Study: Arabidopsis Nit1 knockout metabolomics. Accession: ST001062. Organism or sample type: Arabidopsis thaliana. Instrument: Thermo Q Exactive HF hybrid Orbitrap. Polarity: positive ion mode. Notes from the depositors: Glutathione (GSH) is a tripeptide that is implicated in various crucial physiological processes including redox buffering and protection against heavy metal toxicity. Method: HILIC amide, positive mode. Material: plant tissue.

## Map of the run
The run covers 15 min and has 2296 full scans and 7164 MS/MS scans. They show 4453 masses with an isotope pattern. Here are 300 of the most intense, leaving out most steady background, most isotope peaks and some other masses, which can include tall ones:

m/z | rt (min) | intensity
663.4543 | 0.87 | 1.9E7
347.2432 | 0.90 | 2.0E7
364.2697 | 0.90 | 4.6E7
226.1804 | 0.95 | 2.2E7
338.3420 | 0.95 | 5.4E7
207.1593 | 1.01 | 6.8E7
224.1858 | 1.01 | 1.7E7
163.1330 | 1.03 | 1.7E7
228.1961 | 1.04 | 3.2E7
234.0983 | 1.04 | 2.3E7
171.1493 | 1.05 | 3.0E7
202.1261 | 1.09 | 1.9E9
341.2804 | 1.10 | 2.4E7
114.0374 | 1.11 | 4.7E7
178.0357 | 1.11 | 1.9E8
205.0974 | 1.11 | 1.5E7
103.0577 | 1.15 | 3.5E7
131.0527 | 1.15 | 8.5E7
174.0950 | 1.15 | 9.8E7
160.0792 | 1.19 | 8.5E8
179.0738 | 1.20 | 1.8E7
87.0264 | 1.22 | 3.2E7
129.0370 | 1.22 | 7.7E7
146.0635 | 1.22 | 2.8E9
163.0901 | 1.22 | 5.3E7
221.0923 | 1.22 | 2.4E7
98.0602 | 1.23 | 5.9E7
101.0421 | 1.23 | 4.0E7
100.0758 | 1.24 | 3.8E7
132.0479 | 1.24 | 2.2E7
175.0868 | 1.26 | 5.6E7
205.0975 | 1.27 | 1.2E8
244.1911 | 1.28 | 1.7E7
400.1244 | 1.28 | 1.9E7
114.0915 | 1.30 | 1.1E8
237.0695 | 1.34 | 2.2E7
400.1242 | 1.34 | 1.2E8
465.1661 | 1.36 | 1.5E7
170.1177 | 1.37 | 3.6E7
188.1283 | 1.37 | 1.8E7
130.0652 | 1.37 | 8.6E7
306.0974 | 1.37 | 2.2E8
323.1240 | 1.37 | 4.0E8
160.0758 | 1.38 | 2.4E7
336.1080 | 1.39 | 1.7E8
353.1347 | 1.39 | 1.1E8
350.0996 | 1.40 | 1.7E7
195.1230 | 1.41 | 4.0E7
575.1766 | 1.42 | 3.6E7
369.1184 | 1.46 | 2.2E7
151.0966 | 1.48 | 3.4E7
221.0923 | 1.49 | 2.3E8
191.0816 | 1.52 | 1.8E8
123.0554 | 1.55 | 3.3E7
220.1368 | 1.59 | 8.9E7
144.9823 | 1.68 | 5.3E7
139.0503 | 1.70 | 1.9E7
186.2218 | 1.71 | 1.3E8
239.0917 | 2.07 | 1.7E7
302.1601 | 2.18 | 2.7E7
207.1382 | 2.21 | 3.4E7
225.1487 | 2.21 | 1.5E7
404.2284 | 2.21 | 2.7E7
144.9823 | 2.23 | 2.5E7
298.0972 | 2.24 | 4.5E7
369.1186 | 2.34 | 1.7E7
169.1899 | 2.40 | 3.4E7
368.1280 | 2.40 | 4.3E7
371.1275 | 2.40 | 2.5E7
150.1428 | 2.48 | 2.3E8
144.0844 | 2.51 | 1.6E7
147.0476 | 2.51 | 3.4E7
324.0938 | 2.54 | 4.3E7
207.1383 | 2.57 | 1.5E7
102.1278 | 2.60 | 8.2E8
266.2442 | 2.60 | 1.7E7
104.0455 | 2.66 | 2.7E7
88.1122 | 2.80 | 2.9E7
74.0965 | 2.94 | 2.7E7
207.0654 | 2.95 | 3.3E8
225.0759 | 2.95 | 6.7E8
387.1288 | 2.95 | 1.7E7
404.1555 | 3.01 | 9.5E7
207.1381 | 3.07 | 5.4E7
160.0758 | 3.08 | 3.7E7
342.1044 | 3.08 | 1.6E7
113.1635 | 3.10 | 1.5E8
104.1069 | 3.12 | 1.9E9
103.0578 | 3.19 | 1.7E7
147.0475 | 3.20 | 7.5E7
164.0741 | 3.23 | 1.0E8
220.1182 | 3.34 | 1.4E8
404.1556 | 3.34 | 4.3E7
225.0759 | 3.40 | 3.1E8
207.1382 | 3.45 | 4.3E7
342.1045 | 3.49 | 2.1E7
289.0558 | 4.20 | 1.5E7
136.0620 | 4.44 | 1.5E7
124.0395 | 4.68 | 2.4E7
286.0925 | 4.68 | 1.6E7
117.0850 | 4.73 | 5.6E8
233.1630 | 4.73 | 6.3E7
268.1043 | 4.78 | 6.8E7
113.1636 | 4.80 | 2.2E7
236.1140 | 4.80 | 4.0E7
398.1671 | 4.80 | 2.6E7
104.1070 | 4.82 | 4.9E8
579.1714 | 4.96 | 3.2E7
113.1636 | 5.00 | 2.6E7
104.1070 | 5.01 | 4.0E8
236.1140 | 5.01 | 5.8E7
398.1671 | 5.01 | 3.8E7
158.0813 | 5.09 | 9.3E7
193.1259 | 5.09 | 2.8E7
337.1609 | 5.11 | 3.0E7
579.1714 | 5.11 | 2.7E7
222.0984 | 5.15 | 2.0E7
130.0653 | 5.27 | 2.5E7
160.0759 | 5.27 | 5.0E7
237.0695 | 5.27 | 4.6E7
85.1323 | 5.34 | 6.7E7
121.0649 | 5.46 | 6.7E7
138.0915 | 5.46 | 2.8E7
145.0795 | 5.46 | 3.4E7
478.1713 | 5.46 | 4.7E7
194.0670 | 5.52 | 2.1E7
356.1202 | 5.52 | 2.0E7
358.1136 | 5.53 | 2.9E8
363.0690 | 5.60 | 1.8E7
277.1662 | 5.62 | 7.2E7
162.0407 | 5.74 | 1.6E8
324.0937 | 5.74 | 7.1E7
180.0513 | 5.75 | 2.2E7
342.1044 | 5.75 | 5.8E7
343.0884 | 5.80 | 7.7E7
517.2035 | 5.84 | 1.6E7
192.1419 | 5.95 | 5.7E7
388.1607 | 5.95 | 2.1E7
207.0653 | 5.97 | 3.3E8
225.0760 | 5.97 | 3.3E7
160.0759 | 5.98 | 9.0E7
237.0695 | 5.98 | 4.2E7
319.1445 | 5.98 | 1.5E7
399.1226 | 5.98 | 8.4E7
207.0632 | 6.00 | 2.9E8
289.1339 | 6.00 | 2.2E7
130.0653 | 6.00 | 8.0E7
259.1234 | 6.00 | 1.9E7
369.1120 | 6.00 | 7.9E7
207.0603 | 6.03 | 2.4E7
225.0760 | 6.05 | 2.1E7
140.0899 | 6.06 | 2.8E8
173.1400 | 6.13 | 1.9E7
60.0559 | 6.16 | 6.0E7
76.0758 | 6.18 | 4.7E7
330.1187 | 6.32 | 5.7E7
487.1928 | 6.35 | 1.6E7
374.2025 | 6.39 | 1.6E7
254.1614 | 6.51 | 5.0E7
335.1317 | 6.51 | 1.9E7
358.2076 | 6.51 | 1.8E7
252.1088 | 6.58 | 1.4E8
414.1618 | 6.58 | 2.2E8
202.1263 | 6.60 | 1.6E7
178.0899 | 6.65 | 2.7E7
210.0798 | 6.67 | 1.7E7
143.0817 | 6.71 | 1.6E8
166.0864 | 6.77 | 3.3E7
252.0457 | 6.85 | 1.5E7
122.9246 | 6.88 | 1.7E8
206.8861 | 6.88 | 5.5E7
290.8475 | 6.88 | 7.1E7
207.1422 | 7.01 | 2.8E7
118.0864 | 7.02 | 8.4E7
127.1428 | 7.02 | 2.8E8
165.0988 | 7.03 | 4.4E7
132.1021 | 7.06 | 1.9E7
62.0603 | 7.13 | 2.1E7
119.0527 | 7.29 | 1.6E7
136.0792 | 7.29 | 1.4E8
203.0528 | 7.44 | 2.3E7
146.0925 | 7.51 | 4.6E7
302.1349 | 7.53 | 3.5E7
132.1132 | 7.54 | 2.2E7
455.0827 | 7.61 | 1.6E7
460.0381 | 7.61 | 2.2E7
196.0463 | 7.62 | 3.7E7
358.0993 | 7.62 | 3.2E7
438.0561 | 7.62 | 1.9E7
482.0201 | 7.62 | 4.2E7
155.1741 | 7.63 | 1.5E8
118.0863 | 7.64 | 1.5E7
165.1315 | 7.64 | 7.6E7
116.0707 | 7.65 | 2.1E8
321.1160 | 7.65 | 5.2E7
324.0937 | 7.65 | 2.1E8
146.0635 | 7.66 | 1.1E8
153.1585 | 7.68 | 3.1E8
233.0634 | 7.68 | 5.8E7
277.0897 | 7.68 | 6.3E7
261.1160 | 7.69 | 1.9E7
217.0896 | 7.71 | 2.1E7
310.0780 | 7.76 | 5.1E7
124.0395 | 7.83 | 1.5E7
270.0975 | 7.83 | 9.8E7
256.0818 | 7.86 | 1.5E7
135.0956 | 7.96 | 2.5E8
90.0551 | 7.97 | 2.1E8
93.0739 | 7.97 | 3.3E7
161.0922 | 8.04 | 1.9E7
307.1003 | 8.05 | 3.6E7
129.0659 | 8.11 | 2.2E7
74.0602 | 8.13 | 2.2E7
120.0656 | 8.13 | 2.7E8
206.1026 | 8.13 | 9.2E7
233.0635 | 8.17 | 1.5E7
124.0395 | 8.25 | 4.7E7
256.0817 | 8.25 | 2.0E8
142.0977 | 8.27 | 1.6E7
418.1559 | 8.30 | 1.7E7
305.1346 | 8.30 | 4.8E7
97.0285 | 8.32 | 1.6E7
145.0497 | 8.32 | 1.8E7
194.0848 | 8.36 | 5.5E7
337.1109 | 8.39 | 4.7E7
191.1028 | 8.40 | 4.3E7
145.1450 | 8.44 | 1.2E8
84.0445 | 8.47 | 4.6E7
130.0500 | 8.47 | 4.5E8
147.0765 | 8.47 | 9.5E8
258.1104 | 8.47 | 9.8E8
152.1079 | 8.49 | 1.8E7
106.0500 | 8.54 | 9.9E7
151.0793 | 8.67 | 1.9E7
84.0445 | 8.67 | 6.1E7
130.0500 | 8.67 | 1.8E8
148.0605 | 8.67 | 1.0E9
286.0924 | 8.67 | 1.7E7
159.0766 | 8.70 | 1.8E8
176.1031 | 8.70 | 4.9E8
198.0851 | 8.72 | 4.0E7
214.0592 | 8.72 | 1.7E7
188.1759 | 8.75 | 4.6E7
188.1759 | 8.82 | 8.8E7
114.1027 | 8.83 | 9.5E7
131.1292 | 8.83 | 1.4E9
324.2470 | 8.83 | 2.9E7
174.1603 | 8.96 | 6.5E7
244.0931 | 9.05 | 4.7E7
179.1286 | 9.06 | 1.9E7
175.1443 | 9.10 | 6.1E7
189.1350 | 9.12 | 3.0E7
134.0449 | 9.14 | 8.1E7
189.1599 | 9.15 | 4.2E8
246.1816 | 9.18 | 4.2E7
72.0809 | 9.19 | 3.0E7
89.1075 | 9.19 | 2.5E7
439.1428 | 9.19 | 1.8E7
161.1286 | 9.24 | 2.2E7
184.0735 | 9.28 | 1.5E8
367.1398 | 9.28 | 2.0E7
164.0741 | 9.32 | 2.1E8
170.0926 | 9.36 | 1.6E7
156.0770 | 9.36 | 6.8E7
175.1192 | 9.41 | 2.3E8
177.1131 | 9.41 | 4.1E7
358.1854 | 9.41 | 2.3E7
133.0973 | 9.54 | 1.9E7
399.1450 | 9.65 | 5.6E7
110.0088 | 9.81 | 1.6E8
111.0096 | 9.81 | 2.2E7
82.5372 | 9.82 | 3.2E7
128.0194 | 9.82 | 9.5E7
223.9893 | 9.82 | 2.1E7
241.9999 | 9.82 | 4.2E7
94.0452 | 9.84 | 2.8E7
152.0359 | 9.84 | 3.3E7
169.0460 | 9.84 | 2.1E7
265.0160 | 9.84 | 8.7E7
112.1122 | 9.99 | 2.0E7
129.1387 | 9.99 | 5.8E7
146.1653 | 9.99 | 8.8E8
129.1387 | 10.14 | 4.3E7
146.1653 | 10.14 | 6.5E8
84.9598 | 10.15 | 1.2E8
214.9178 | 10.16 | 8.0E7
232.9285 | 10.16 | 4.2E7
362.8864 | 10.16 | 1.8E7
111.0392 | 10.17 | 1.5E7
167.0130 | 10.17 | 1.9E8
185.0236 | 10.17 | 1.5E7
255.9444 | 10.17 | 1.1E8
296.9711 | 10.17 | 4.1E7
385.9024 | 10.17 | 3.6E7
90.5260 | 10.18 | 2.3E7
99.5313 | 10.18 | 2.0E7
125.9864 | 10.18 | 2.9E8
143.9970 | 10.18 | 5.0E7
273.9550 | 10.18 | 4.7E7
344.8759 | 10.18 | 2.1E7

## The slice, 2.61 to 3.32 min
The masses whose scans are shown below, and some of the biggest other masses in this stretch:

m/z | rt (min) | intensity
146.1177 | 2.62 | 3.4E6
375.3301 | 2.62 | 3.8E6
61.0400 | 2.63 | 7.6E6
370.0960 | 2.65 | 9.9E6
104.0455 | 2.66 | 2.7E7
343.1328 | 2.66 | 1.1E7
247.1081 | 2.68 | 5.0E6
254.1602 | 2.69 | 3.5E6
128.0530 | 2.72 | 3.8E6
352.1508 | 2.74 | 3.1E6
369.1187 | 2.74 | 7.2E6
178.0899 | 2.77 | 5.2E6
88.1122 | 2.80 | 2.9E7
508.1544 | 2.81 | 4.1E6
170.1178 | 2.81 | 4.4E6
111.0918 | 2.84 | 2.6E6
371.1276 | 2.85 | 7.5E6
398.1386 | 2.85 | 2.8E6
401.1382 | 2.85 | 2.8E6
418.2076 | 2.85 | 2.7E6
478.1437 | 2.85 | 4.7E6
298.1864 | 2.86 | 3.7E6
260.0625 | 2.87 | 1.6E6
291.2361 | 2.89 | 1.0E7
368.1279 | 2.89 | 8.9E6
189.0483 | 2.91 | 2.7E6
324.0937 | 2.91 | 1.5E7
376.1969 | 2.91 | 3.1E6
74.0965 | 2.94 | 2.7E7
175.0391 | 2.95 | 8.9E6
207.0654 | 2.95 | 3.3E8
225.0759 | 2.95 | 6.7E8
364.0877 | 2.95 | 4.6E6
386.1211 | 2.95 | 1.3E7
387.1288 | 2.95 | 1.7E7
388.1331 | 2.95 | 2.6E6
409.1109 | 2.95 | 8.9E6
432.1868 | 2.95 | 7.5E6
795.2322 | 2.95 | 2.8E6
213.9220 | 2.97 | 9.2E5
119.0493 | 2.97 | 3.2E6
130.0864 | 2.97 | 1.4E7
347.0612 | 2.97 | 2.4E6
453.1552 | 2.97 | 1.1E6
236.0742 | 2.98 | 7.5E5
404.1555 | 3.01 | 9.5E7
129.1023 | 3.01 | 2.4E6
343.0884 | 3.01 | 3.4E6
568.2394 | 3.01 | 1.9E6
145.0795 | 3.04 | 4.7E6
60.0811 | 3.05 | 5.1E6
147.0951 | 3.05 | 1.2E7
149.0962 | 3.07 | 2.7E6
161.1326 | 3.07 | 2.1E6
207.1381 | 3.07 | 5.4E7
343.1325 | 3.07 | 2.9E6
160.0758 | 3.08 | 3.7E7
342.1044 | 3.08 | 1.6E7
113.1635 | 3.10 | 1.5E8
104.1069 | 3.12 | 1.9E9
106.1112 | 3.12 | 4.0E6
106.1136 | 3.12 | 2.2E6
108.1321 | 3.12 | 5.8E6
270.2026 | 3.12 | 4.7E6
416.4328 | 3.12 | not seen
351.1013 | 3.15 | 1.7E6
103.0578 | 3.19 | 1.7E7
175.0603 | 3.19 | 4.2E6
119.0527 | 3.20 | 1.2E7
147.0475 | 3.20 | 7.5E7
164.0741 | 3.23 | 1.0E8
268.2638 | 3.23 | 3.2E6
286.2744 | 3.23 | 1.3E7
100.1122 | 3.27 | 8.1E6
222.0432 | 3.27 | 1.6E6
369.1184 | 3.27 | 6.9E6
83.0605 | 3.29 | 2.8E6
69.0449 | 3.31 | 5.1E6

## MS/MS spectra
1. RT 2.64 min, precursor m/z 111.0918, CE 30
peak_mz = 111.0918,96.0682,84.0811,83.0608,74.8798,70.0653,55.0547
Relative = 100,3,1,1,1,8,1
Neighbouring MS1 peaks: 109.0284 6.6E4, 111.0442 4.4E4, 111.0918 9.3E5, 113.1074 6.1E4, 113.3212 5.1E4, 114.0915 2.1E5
The ion is C6H11N2+. Estimated probability 1.00.
Fragment ions:
55.0547: C4H7+
70.0653: C4H8N+
83.0608: C4H7N2+
84.0811: C5H10N+
111.0918: C6H11N2+ (precursor)

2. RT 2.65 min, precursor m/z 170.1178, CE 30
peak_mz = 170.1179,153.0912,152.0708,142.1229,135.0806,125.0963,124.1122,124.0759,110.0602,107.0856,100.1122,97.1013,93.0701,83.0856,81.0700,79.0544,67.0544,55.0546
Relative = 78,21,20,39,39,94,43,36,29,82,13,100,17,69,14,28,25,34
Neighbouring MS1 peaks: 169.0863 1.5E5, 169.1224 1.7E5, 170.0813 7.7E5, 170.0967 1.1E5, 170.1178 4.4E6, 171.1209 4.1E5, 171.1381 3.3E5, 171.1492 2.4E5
The ion is C9H16NO2+. Estimated probability 1.00.
Fragment ions:
55.0546: C4H7+
67.0544: C5H7+
79.0544: C6H7+
81.0700: C6H9+
83.0856: C6H11+
93.0701: C7H9+
97.1013: C7H13+
100.1122: C6H14N+
107.0856: C8H11+
110.0602: C6H8NO+
124.0759: C7H10NO+
124.1122: C8H14N+
125.0963: C8H13O+
135.0806: C9H11O+
142.1229: C8H16NO+
153.0912: C9H13O2+
170.1179: C9H16NO2+ (precursor)

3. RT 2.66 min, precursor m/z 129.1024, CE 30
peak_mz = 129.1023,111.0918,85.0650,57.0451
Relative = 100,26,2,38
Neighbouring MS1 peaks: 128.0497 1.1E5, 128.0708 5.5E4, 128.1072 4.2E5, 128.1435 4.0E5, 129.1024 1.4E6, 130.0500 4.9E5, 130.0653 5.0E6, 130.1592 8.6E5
The ion is C6H13N2O+. Estimated probability 0.99.
Fragment ions:
57.0451: C2H5N2+
85.0650: C5H9O+
111.0918: C6H11N2+
129.1023: C6H13N2O+ (precursor)

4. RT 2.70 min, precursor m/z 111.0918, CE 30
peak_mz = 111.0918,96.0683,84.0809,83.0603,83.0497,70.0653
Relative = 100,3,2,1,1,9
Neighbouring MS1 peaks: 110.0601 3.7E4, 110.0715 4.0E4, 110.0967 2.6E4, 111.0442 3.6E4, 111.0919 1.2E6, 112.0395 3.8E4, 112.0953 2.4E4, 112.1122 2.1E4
The ion is C6H11N2+. Estimated probability 1.00.
Fragment ions:
70.0653: C4H8N+
83.0603: C4H7N2+
84.0809: C5H10N+
111.0918: C6H11N2+ (precursor)

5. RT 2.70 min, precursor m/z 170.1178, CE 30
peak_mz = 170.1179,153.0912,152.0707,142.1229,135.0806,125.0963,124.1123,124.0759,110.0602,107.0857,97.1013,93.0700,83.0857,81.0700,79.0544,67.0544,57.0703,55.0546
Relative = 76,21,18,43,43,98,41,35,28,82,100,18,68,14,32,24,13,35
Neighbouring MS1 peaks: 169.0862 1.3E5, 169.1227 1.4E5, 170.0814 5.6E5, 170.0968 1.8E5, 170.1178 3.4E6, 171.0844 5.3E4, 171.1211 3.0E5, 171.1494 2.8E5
The ion is C9H16NO2+. Estimated probability 1.00.
Fragment ions:
55.0546: C4H7+
57.0703: C4H9+
67.0544: C5H7+
79.0544: C6H7+
81.0700: C6H9+
83.0857: C6H11+
93.0700: C7H9+
97.1013: C7H13+
107.0857: C8H11+
110.0602: C6H8NO+
124.0759: C7H10NO+
124.1123: C8H14N+
125.0963: C8H13O+
135.0806: C9H11O+
142.1229: C8H16NO+
153.0912: C9H13O2+
170.1179: C9H16NO2+ (precursor)

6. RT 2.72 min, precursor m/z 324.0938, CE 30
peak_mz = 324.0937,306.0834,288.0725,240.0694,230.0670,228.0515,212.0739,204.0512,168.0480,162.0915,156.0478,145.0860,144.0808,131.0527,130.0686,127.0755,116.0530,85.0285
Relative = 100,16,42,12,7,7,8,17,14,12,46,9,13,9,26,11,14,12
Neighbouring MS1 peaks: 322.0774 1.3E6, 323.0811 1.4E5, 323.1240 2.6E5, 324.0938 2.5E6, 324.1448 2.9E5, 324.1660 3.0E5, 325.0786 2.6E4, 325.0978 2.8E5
Ion C12H22NO5S2+, likely [M+H]+ of C12H21NO5S2; structure open. Estimated probability 0.96.
Fragment ions:
85.0285: C4H5O2+
116.0530: C5H10NS+
127.0755: C7H11O2+
130.0686: C6H12NS+
131.0527: C6H11OS+
144.0808: C10H10N+
145.0860: C7H13O3+
156.0478: C7H10NOS+
162.0915: C10H12NO+
168.0480: C8H10NOS+
204.0512: C8H14NOS2+
212.0739: C10H14NO2S+
228.0515: C10H14NOS2+
230.0670: C10H16NOS2+
240.0694: C11H14NO3S+
288.0725: C12H18NO3S2+
306.0834: C12H20NO4S2+
324.0937: C12H22NO5S2+ (precursor)

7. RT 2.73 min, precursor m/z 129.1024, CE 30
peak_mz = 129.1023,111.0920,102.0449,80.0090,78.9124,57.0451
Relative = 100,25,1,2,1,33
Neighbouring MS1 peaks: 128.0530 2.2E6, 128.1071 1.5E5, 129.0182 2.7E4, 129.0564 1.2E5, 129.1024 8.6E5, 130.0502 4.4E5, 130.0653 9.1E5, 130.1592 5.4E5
Ion C6H13N2O+, likely [M+H]+ of C6H12N2O; structure open. Estimated probability 0.84.
Fragment ions:
57.0451: C2H5N2+
111.0920: C6H11N2+
129.1023: C6H13N2O+ (precursor)

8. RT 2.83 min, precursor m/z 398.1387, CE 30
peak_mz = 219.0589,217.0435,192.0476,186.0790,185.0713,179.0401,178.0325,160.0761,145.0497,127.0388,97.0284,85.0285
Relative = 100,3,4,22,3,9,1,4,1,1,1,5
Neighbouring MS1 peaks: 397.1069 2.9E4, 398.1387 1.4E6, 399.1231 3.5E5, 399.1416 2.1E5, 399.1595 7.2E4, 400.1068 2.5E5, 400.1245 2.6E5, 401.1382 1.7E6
Ion C17H24N3O6S+, likely [M+NH4]+ of C17H20N2O6S; structure open. Estimated probability 0.89.
Fragment ions:
85.0285: C4H5O2+
186.0790: C11H10N2O+•
219.0589: C11H11N2OS+

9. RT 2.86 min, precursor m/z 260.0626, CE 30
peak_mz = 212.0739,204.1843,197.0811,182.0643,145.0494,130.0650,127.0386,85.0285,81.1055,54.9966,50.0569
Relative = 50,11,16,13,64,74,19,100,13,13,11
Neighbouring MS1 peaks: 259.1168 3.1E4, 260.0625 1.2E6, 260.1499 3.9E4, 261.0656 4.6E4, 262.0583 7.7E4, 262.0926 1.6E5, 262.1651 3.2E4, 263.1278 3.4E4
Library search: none. No confident formula. Low-mass fragments fit 127.0386 C6H7O3+, 85.0285 C4H5O2+.

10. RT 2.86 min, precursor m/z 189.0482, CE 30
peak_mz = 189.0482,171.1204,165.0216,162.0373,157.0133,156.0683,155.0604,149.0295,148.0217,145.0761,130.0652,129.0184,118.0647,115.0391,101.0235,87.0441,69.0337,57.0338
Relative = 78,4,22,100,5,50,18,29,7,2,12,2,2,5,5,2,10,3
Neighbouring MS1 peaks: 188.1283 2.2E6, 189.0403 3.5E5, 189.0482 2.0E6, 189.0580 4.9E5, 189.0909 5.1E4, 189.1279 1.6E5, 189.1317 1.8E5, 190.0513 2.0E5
Ion C10H9N2S+, likely [M+H]+ of C10H8N2S; structure open. Estimated probability 0.86.
Fragment ions:
130.0652: C9H8N+
148.0217: C8H6NS+
149.0295: C8H7NS+•
155.0604: C10H7N2+
156.0683: C10H8N2+•
162.0373: C9H8NS+
189.0482: C10H9N2S+ (precursor)

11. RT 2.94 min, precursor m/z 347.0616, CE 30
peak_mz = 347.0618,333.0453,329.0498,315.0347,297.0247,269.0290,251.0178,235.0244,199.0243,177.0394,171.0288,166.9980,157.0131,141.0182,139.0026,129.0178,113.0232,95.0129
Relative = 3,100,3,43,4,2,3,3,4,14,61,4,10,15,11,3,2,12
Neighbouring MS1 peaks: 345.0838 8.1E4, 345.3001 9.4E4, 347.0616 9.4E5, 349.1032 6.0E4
Ion C13H15O11+, likely [M+H]+ of C13H14O11; structure open. Estimated probability 0.79.
Fragment ions:
95.0129: C5H3O2+
141.0182: C6H5O4+
157.0131: C6H5O5+
171.0288: C7H7O5+
177.0394: C6H9O6+
199.0243: C8H7O6+
297.0247: C12H9O9+
315.0347: C12H11O10+
333.0453: C12H13O11+
347.0618: C13H15O11+ (precursor)

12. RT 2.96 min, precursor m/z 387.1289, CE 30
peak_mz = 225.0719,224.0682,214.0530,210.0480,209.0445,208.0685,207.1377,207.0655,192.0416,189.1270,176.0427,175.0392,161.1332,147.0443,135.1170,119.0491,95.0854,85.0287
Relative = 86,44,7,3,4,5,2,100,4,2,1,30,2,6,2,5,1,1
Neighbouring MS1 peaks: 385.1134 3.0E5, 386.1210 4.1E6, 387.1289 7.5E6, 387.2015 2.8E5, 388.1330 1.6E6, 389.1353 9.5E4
Tentatively Sinapoylhexoside, COc1cc(C=CC(=O)OC2OC(CO)C(O)C(O)C2O)cc(OC)c1O or a related isomer (C17H22O10, [M+H]+). Estimated probability 0.68.
Chance of each structure for C17H22O10 [M+H]+:
Sinapoylhexoside, COc1cc(C=CC(=O)OC2OC(CO)C(O)C(O)C2O)cc(OC)c1O 0.25
Sinapic acid O-glucoside, COc1cc(C=CC(=O)O)cc(OC)c1OC1OC(CO)C(O)C(O)C1O 0.05
other 0.70
Fragment ions:
119.0491: C8H7O+
147.0443: C9H7O2+
175.0392: C10H7O3+
207.0655: C11H11O4+
224.0682: C11H12O5+•

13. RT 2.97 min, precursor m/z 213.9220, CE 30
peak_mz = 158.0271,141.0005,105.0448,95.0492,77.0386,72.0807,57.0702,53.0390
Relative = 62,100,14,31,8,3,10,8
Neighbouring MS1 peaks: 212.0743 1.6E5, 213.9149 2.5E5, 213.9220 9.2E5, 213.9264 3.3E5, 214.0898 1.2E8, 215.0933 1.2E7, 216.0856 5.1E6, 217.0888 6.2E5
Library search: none. No confident formula. The spectrum may be mixed.

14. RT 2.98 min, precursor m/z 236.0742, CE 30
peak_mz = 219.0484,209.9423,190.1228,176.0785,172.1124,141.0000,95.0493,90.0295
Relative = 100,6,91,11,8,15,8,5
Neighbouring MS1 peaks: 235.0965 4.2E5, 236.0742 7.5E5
Best ion formula, uncertain: C12H14NO2S+. Estimated probability 0.88.
Fragment ions:
95.0493: C6H7O+
141.0000: C6H5O2S+
172.1124: C12H14N+
219.0484: C12H11O2S+

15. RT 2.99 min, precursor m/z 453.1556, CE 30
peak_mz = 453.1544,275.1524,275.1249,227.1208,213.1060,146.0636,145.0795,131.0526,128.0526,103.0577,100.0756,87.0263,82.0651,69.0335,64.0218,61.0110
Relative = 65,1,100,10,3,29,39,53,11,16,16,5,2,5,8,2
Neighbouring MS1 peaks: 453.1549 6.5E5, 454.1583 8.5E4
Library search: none. No confident formula. Low-mass fragments fit 100.0756 C5H10NO+.

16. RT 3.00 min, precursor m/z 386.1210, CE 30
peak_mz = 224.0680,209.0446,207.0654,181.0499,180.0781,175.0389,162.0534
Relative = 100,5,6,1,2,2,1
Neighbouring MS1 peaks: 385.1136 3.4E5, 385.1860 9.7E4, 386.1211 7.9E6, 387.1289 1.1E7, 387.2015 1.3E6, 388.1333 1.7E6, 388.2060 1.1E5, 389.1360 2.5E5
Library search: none. Candidate ion formulas, none certain: C13H25NO10P+, score 0.35; C18H21NNaO7+, score 0.10. Precursor loses C6H10O5 to 224.0680.

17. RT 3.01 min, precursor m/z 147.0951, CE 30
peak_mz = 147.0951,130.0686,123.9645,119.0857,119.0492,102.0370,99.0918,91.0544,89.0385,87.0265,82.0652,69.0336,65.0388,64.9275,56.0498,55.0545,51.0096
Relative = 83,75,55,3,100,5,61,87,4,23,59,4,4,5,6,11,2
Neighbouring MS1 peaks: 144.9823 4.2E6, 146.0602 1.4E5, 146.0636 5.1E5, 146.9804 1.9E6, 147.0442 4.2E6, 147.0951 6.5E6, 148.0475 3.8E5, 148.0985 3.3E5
Ion C6H15N2S+, likely [M+H]+ of C6H14N2S; structure open. The spectrum may be mixed.

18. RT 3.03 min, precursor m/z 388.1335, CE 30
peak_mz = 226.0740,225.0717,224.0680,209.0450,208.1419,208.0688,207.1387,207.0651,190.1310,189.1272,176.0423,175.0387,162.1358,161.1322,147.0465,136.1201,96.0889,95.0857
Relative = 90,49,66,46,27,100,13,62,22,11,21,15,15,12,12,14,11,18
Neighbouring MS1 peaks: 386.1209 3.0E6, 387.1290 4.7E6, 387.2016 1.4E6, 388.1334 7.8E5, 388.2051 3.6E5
Best ion formula, uncertain: C17H23O10+. The selected precursor is its M+1 isotope peak.

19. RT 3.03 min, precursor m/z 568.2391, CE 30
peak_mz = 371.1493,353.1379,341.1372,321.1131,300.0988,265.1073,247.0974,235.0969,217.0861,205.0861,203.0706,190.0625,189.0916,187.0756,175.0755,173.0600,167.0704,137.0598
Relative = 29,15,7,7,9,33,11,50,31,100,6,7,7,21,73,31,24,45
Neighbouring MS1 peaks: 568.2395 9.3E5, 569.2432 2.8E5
Tentatively Isoeucommin A, COc1cc(C2OCC3C(c4cc(OC)c(O)c(OC)c4)OCC23)ccc1OC1OC(CO)C(O)C(O)C1O or a related isomer (C27H34O12, [M+NH4]+). Estimated probability 0.52. Class: Lignan glycosides.
Chance of each structure for C27H34O12 [M+NH4]+:
Isoeucommin A, COc1cc(C2OCC3C(c4cc(OC)c(O)c(OC)c4)OCC23)ccc1OC1OC(CO)C(O)C(O)C1O 0.26
Eucommin A, COc1cc(C2OCC3C(c4cc(OC)c(OC5OC(CO)C(O)C(O)C5O)c(OC)c4)OCC23)ccc1O 0.11
other 0.63
Fragment ions:
137.0598: C8H9O2+
167.0704: C9H11O3+
173.0600: C11H9O2+
175.0755: C11H11O2+
187.0756: C12H11O2+
189.0916: C12H13O2+
203.0706: C12H11O3+
205.0861: C12H13O3+
217.0861: C13H13O3+
235.0969: C13H15O4+
247.0974: C14H15O4+
265.1073: C14H17O5+
371.1493: C21H23O6+

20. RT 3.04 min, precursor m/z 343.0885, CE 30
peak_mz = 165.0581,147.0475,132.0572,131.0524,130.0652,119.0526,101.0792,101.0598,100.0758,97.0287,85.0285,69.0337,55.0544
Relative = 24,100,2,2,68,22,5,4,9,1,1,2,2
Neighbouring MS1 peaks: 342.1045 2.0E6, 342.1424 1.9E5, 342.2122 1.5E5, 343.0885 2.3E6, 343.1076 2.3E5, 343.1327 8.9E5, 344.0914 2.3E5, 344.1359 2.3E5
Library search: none. No confident formula. Low-mass fragments fit 130.0652 C9H8N+, 100.0758 C5H10NO+.

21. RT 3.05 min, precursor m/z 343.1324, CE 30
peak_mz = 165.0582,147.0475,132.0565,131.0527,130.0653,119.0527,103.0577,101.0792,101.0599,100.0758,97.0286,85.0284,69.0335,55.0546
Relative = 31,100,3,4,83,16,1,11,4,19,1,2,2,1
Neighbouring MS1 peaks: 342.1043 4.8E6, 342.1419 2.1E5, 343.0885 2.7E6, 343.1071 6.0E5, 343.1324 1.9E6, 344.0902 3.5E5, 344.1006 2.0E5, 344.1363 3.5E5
Ion C15H23N2O5S+, likely [M+NH4]+ of C15H19NO5S; structure open. Estimated probability 0.77. The spectrum may be mixed.
Chance of each structure for C15H19NO5S [M+NH4]+:
OCC1OC(SCc2c[nH]c3ccccc23)C(O)C(O)C1O (in silico) 0.19
other 0.81
Fragment ions:
100.0758: C5H10NO+
101.0599: C5H9O2+
119.0527: C5H11OS+
130.0653: C9H8N+
131.0527: C6H11OS+
147.0475: C6H11O2S+
165.0582: C6H13O3S+

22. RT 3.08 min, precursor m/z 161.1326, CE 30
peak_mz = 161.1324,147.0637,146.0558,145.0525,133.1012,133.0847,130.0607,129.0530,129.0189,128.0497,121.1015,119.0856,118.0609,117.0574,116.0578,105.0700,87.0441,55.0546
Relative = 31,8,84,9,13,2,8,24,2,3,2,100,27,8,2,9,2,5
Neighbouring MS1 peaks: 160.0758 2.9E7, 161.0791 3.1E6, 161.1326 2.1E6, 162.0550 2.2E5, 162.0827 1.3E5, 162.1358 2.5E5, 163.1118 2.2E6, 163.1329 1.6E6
Best ion formula, uncertain: C12H17+. The spectrum may be mixed.

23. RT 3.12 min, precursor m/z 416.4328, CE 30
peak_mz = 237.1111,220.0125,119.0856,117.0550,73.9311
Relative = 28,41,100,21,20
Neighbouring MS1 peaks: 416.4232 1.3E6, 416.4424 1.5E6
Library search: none. No confident formula. Low-mass fragments fit 119.0856 C9H11+, 117.0550 C5H9O3+.

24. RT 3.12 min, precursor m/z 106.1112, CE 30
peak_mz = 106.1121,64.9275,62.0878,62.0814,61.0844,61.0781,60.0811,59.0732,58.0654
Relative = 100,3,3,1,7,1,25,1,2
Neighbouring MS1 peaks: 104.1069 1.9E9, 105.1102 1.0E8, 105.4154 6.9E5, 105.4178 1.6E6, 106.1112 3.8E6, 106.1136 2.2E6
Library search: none. No confident formula. Low-mass fragments fit 60.0811 C3H10N+.

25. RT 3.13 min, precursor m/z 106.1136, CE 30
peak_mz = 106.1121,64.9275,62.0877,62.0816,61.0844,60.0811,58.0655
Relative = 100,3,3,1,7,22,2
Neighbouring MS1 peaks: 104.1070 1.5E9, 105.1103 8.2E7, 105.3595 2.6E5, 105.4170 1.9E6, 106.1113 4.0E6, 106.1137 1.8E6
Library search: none. No confident formula.

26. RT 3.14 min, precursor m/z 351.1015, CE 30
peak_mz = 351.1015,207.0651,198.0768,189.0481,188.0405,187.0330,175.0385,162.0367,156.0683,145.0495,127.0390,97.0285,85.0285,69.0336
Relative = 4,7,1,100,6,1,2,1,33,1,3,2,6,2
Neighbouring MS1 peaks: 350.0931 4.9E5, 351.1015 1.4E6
Ion C16H19N2O5S+, likely [M+H]+ of C16H18N2O5S; structure open. Estimated probability 0.74.
Fragment ions:
85.0285: C4H5O2+
156.0683: C10H8N2+•
189.0481: C10H9N2S+
207.0651: C11H11O4+
351.1015: C16H19N2O5S+ (precursor)

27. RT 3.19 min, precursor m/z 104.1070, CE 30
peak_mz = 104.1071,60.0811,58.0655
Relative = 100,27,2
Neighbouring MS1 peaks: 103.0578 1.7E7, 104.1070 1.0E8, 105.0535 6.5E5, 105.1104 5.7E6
[M]+ of C5H14NO: Choline, C[N+](C)(C)CCO. Estimated probability 0.93. Class: Organonitrogen compounds.
Chance of each structure for C5H14NO [M]+:
Choline, C[N+](C)(C)CCO 0.93
other 0.07
Fragment ions:
58.0655: C3H8N+ dimethyliminium
60.0811: C3H10N+ protonated trimethylamine
104.1071: C5H14NO+ (precursor)

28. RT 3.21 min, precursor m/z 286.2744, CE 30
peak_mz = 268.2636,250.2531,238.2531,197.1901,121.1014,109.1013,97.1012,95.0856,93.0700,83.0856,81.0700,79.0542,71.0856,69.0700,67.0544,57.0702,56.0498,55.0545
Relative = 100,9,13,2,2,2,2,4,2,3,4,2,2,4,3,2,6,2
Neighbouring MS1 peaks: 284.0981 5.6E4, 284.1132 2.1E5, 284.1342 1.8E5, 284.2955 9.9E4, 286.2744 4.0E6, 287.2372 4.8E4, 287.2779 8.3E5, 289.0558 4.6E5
Ion C17H36NO2+, likely [M+H]+ of C17H35NO2; structure open. Estimated probability 0.99. Class: Organooxygen compounds.
Fragment ions:
56.0498: C3H6N+
95.0856: C7H11+
238.2531: C16H32N+
250.2531: C17H32N+
268.2636: C17H34NO+

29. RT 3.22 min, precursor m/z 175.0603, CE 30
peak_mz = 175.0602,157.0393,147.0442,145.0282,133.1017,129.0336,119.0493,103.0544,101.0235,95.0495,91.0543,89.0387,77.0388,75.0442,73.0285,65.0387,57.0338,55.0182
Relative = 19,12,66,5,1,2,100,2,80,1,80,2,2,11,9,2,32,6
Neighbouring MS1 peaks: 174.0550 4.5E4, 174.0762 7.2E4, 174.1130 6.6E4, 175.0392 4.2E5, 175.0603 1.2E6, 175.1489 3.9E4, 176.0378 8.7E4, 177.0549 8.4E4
The ion is C7H11O5+.

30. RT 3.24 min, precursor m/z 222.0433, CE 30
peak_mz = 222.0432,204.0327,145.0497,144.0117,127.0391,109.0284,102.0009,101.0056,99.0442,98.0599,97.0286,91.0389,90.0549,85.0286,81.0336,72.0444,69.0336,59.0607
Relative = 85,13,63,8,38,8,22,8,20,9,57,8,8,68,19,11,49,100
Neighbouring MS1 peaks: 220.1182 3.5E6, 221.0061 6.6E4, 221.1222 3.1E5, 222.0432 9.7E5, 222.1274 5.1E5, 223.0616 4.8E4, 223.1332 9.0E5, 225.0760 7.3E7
Best ion formula, uncertain: C7H12NO5S+. Estimated probability 0.77.
Fragment ions:
69.0336: C4H5O+
72.0444: C3H6NO+
81.0336: C5H5O+
85.0286: C4H5O2+
90.0549: C3H8NO2+
91.0389: C3H7O3+
97.0286: C5H5O2+
98.0599: C5H8NO+
99.0442: C5H7O2+
101.0056: C4H5OS+
102.0009: C3H4NOS+
109.0284: C6H5O2+
127.0391: C6H7O3+
144.0117: C5H6NO2S+
145.0497: C6H9O4+
204.0327: C7H10NO4S+
222.0432: C7H12NO5S+ (precursor)

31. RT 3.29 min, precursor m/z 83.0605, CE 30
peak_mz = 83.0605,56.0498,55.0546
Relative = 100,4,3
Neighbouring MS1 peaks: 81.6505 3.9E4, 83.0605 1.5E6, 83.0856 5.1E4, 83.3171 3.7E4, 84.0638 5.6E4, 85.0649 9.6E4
Ion C4H7N2+, likely [M+H]+ of C4H6N2; structure open. Estimated probability 0.93.
Chance of each structure for C4H6N2 [M+H]+:
Fomepizole, Cc1cn[nH]c1 0.09
4-methylimidazole, Cc1cnc[nH]1 0.05
N-methylpyrazole, Cn1cccn1 0.04
5-methyl-1H-pyrazole, Cc1ccn[nH]1 0.03
1-Methylimidazole, Cn1ccnc1 0.03
other 0.76
Fragment ions:
56.0498: C3H6N+
83.0605: C4H7N2+ (precursor)

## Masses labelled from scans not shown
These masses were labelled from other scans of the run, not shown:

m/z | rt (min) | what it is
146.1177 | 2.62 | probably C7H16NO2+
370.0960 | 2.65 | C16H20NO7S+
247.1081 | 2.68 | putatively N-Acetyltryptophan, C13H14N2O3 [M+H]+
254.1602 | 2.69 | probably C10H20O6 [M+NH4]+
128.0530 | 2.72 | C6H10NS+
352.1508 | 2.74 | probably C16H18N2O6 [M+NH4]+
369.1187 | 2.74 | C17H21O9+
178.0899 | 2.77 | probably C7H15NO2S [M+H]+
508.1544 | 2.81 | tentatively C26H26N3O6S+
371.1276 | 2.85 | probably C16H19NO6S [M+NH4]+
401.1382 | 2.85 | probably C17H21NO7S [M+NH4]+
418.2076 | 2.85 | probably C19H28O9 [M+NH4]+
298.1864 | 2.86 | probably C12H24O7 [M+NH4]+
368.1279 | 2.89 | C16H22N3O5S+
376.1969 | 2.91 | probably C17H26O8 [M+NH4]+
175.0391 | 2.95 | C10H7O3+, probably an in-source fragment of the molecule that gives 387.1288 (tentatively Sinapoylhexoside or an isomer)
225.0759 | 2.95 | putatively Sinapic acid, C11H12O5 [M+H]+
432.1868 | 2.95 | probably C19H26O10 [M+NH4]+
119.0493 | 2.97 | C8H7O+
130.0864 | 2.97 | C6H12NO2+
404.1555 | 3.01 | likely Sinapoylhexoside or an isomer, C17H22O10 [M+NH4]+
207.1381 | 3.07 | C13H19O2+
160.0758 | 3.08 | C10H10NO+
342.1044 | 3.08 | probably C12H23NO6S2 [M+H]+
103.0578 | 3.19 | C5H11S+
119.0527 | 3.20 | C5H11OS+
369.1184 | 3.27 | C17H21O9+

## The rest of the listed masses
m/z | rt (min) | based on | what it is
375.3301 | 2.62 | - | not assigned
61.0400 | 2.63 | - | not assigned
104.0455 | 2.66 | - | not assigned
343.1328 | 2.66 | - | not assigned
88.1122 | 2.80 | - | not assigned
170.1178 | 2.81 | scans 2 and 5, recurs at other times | C9H16NO2+ (perhaps background, or a peak's tail)
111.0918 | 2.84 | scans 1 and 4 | C6H11N2+
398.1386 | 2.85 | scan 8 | probably C17H20N2O6S [M+NH4]+
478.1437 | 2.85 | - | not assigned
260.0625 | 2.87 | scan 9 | not assigned
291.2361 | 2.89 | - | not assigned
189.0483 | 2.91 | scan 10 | probably C10H8N2S [M+H]+
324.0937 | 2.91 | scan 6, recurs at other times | probably C12H21NO5S2 [M+H]+ (perhaps background, or a peak's tail)
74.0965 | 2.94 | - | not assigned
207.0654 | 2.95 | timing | probably [M+H-H2O]+ of the molecule that gives 225.0759 (putatively Sinapic acid)
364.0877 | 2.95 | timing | probably [M+NH4]+ of the molecule that gives 347.0612 (C13H14O11)
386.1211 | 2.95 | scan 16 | not assigned
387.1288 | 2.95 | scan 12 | tentatively Sinapoylhexoside or an isomer, C17H22O10 [M+H]+
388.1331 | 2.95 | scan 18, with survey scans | probably an isotope peak of 387.1288
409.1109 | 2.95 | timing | probably [M+Na]+ of the molecule that gives 387.1288 (tentatively Sinapoylhexoside or an isomer)
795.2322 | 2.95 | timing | probably [2M+Na]+ of the molecule that gives 387.1288 (tentatively Sinapoylhexoside or an isomer)
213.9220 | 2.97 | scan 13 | not assigned
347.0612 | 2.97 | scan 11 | probably C13H14O11 [M+H]+
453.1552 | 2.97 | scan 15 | not assigned
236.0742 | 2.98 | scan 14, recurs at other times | tentatively C12H14NO2S+ (perhaps background, or a peak's tail)
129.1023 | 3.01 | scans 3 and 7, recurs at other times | probably C6H12N2O [M+H]+ (perhaps background, or a peak's tail)
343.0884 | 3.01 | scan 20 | not assigned
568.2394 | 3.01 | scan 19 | tentatively Isoeucommin A or an isomer, C27H34O12 [M+NH4]+
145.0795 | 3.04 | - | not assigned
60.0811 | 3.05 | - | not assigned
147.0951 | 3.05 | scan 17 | probably C6H14N2S [M+H]+ (the spectrum may be mixed)
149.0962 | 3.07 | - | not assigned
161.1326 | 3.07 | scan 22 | tentatively C12H17+ (the spectrum may be mixed)
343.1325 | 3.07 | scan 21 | probably C15H19NO5S [M+NH4]+ (the spectrum may be mixed)
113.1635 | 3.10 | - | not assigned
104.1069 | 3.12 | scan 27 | Choline, C5H14NO [M]+
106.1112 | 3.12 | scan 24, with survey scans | probably an isotope peak of 104.1069
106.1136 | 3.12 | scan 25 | not assigned
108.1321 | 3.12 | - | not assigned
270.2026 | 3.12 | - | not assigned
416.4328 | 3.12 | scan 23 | not assigned
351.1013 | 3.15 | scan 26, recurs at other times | probably C16H18N2O5S [M+H]+ (perhaps background, or a peak's tail)
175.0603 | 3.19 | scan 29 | probably C7H11O5+
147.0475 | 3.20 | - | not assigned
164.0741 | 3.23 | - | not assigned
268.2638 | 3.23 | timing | probably [M+H-H2O]+ of the molecule that gives 286.2744 (C17H35NO2)
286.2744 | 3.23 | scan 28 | probably C17H35NO2 [M+H]+
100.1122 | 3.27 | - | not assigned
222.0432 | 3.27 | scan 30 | tentatively C7H12NO5S+
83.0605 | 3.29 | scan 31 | probably C4H6N2 [M+H]+
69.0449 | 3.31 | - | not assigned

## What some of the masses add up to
- At 2.95 min, 2 masses probably come from one molecule, putatively Sinapic acid (C11H12O5): 225.0759 [M+H]+ and 207.0654 [M+H-H2O]+.
- At 2.95 min, 4 masses probably come from one molecule, tentatively Sinapoylhexoside or an isomer (C17H22O10): 387.1288 [M+H]+, 409.1109 [M+Na]+, 795.2322 [2M+Na]+ and 175.0391 fragment.
- At 2.97 min, 2 masses probably come from one molecule, C13H14O11: 347.0612 [M+H]+ and 364.0877 [M+NH4]+.
- At 3.23 min, 2 masses probably come from one molecule, C17H35NO2: 286.2744 [M+H]+ and 268.2638 [M+H-H2O]+.